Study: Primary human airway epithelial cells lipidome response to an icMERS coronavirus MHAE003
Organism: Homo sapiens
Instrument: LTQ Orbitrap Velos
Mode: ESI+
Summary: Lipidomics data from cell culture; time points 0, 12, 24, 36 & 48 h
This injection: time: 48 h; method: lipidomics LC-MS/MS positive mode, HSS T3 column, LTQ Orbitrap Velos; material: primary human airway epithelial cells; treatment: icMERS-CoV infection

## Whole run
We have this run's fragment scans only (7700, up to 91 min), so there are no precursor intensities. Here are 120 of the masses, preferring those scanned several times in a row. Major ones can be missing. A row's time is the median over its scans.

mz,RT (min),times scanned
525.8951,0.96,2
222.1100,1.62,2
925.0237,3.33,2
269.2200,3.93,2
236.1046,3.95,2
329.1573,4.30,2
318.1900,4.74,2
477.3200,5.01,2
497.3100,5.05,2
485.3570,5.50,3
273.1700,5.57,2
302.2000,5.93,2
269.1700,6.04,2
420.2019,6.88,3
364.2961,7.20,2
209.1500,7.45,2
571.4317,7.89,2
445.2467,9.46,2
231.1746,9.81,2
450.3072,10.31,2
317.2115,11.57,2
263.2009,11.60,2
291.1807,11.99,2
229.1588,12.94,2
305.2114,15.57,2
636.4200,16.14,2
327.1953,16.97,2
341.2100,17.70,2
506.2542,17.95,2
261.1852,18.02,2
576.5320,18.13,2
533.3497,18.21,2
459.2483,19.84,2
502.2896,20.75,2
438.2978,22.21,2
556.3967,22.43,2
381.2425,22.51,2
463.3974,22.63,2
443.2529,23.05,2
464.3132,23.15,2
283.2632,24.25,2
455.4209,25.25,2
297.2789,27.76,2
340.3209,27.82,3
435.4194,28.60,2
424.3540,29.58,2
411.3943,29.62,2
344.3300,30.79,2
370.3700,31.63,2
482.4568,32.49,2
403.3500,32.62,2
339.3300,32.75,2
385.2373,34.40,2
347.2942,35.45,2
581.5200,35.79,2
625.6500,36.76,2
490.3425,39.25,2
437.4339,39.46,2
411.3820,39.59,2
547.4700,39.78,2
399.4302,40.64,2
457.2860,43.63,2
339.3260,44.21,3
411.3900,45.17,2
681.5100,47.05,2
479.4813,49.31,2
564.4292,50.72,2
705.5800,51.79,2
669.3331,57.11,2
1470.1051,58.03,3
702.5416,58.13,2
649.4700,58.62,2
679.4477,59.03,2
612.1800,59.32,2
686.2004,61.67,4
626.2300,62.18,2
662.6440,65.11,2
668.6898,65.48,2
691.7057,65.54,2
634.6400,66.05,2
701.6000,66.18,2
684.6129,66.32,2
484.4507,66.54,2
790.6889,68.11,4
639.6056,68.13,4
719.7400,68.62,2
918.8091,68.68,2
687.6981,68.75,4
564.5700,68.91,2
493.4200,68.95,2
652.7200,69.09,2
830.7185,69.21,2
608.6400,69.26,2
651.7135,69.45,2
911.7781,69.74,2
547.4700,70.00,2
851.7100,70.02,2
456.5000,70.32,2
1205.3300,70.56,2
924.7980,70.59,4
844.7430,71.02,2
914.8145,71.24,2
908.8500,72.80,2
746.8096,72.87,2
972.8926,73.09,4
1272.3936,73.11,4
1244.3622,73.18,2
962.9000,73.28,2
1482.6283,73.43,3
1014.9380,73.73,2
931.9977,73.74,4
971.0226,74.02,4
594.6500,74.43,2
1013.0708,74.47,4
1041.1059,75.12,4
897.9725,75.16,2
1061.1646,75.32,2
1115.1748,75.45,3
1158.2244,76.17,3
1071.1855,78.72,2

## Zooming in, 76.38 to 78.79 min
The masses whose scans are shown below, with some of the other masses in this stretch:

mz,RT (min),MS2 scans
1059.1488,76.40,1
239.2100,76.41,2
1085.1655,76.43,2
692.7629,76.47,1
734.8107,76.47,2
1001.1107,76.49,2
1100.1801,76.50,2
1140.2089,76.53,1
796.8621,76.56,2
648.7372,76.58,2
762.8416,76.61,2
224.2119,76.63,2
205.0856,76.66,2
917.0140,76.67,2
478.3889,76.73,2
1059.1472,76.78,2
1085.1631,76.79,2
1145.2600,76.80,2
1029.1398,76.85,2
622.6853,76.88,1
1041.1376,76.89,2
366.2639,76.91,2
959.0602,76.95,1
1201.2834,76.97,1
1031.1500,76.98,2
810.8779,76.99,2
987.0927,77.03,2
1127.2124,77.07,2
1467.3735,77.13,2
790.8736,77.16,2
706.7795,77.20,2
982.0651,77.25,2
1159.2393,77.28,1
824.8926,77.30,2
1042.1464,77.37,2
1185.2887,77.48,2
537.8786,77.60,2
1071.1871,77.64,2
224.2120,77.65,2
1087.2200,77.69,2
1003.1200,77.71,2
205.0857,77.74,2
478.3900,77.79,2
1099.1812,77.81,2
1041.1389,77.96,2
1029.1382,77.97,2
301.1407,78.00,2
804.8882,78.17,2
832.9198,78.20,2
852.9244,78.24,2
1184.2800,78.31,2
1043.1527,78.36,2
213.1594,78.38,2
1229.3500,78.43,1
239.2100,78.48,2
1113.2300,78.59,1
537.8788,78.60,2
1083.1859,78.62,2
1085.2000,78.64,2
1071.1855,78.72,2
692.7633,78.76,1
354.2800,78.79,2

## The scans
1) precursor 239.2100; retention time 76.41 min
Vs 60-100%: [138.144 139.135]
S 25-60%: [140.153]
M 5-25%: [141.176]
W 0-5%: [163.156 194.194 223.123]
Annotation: Composition C14H27N2O+; not identified further. A better scan would help confirm this. Some main peaks are unassigned, so the spectrum may be mixed.

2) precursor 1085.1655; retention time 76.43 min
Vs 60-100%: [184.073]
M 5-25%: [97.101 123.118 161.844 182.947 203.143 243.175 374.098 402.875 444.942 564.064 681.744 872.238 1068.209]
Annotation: By mass alone: 123.118 C9H15+, 97.101 C7H13+.

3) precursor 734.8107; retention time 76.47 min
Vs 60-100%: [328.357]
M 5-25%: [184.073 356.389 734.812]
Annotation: Ranked ion formulas (unconfirmed): C50H104NO+, score 0.66. If C50H104NO+: assigned product ions: 356.389 C23H50NO+, 328.357 C21H46NO+.

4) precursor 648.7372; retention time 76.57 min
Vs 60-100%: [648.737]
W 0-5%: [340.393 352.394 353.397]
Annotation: Tentatively N-docosyl-N-methyldocosan-1-amine, CCCCCCCCCCCCCCCCCCCCCCN(C)CCCCCCCCCCCCCCCCCCCCCC or a related isomer (C45H93N, [M+H]+). Class: Organonitrogen compounds.
Fragment ions:
648.737 = precursor
352.394 = C24H50N+
340.393 = C23H50N+

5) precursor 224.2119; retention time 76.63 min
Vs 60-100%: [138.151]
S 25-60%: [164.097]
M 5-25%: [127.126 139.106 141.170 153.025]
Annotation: Composition C13H26N3+; not identified further. A better scan would help confirm this. Some main peaks are unassigned, so the spectrum may be mixed.

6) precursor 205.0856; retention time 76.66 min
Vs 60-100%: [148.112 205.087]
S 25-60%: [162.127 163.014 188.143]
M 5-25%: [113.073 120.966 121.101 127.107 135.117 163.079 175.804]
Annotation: Unknown.

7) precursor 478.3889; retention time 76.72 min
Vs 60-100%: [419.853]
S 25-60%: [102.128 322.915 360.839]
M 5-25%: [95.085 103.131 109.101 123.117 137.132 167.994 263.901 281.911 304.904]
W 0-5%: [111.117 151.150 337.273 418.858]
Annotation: By mass alone: 123.117 C9H15+, 109.101 C8H13+, 102.128 C6H16N+, 95.085 C7H11+.

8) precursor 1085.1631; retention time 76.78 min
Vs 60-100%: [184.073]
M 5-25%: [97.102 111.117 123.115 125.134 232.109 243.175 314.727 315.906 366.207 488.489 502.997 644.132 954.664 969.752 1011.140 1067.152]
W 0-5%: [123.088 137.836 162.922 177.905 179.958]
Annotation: Neutral losses: H2O to 1067.152. By mass alone: 111.117 C8H15+, 97.102 C7H13+.

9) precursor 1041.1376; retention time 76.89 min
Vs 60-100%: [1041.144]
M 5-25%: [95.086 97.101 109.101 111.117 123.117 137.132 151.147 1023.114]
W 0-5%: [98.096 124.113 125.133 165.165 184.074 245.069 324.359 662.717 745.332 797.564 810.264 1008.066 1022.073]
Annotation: By mass alone: 165.165 C12H21+, 137.132 C10H17+, 125.133 C9H17+, 124.113 C8H14N+, 123.117 C9H15+, 111.117 C8H15+, 109.101 C8H13+, 98.096 C6H12N+, 97.101 C7H13+, 95.086 C7H11+.

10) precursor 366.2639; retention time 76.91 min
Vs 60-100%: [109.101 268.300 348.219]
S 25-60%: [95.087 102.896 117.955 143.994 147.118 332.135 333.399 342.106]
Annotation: Best ion formula, uncertain: C21H36NO4+.

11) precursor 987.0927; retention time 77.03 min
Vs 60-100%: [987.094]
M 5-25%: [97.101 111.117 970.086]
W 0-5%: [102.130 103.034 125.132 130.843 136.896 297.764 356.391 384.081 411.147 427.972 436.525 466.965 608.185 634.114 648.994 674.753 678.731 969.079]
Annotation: Neutral losses: H2O to 969.079. By mass alone: 125.132 C9H17+, 111.117 C8H15+, 97.101 C7H13+.

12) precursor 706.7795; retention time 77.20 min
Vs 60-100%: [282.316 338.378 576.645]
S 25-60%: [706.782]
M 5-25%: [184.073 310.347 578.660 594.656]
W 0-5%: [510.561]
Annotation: Best ion formula, uncertain: C48H100NO+.
Fragment ions:
706.782 = precursor
594.656 = C40H84NO+
578.660 = C40H84N+
576.645 = C40H82N+
510.561 = C34H72NO+
338.378 = C23H48N+
310.347 = C21H44N+
282.316 = C19H40N+

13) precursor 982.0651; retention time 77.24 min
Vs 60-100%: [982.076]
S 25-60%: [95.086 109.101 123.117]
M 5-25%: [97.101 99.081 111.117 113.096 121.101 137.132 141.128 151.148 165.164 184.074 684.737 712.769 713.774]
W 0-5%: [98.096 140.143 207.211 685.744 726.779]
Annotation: By mass alone: 165.164 C12H21+, 151.148 C11H19+, 140.143 C9H18N+, 137.132 C10H17+, 123.117 C9H15+, 121.101 C9H13+, 111.117 C8H15+, 109.101 C8H13+, 98.096 C6H12N+, 97.101 C7H13+, 95.086 C7H11+.

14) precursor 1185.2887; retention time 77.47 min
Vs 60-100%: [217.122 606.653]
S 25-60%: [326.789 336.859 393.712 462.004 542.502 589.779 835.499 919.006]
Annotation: Best ion formula, uncertain: C54H57O30+.

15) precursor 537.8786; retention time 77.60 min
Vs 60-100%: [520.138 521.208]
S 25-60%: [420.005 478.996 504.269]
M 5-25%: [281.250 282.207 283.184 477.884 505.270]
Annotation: Likely inorganic or metal-containing ion. A better scan would help confirm this.

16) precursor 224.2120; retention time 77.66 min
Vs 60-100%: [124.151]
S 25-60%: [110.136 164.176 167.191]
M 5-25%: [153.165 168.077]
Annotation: Composition C13H26N3+; not identified further. A better scan would help confirm this. Some main peaks are unassigned, so the spectrum may be mixed.

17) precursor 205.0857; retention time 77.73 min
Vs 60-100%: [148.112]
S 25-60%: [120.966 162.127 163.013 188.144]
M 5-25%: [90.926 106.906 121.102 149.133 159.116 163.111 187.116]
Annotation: Best ion formula, uncertain: C12H13O3+. A better scan would help confirm this.

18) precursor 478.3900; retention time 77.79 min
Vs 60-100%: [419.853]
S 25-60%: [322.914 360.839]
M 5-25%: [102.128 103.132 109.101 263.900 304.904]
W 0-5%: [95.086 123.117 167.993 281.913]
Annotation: By mass alone: 109.101 C8H13+, 102.128 C6H16N+.

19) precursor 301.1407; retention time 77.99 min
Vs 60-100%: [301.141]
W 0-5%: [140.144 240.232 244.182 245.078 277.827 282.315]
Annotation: Best ion formula, uncertain: C16H22NaO4+. Another ion of the same compound would help confirm this.

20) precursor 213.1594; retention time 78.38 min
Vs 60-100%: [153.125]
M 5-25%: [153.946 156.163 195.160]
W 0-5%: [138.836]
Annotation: Best ion formula, uncertain: C11H21N2O2+. Some main peaks are unassigned, so the spectrum may be mixed.

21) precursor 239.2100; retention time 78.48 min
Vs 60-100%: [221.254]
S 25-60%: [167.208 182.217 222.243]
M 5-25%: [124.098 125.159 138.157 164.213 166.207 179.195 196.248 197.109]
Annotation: Composition C14H27N2O+; not identified further. A better scan would help confirm this. Some main peaks are unassigned, so the spectrum may be mixed.

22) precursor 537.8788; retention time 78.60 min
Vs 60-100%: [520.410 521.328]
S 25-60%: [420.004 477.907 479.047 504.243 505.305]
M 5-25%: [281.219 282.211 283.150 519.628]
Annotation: Likely inorganic or metal-containing ion. A better scan would help confirm this.

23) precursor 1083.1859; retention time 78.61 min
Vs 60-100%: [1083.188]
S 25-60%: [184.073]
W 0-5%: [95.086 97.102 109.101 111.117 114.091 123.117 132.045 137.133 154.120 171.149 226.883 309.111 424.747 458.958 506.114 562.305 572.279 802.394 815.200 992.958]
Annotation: By mass alone: 137.133 C10H17+, 123.117 C9H15+, 111.117 C8H15+, 109.101 C8H13+, 97.102 C7H13+, 95.086 C7H11+.

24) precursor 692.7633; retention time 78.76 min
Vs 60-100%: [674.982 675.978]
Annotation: Likely inorganic or metal-containing ion. A better scan would help confirm this.

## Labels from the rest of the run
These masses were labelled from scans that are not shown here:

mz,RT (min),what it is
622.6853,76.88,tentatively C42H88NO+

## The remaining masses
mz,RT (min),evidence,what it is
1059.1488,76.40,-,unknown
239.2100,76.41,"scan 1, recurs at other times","probably C14H27N2O+ (the spectrum may be mixed) (perhaps background, or a peak's tail)"
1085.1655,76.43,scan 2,unknown
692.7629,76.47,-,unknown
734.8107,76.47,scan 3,unknown
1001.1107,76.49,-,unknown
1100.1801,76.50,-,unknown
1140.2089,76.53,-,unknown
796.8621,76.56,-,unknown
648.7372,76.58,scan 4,"tentatively N-docosyl-N-methyldocosan-1-amine or an isomer, C45H93N [M+H]+, usually a lab contaminant"
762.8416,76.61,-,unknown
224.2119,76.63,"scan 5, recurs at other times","probably C13H26N3+ (the spectrum may be mixed) (perhaps background, or a peak's tail)"
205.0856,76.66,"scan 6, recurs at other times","unknown (perhaps background, or a peak's tail)"
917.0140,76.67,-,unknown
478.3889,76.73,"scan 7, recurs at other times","unknown (perhaps background, or a peak's tail)"
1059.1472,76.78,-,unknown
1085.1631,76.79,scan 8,unknown
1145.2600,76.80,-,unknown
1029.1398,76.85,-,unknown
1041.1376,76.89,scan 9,unknown
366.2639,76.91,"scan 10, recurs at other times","tentatively C21H36NO4+ (perhaps background, or a peak's tail)"
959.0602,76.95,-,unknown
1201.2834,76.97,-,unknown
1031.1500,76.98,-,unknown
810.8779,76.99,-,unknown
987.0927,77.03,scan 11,unknown
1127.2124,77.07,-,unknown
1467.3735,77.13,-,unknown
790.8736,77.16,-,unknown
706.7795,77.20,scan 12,tentatively C48H100NO+
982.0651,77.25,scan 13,unknown
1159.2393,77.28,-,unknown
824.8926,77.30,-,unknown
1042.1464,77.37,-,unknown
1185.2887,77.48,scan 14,tentatively C54H57O30+
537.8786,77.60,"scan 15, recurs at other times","probably an inorganic or metal-containing ion (perhaps background, or a peak's tail)"
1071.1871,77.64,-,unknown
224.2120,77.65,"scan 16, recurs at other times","probably C13H26N3+ (the spectrum may be mixed) (perhaps background, or a peak's tail)"
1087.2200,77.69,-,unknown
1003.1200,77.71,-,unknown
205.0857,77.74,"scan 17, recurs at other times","tentatively C12H13O3+ (perhaps background, or a peak's tail)"
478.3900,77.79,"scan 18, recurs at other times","unknown (perhaps background, or a peak's tail)"
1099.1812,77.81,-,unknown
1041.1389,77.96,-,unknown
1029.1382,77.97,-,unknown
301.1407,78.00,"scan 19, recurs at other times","tentatively C16H22NaO4+ (perhaps background, or a peak's tail)"
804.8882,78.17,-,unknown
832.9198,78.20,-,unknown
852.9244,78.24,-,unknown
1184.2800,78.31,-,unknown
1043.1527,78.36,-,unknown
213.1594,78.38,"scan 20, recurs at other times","tentatively C11H21N2O2+ (the spectrum may be mixed) (perhaps background, or a peak's tail)"
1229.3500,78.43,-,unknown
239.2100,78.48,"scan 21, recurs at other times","probably C14H27N2O+ (the spectrum may be mixed) (perhaps background, or a peak's tail)"
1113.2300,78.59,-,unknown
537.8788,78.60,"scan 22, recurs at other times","probably an inorganic or metal-containing ion (perhaps background, or a peak's tail)"
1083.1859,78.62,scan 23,unknown
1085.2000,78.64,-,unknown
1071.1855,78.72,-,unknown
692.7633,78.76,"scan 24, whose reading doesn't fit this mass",unknown
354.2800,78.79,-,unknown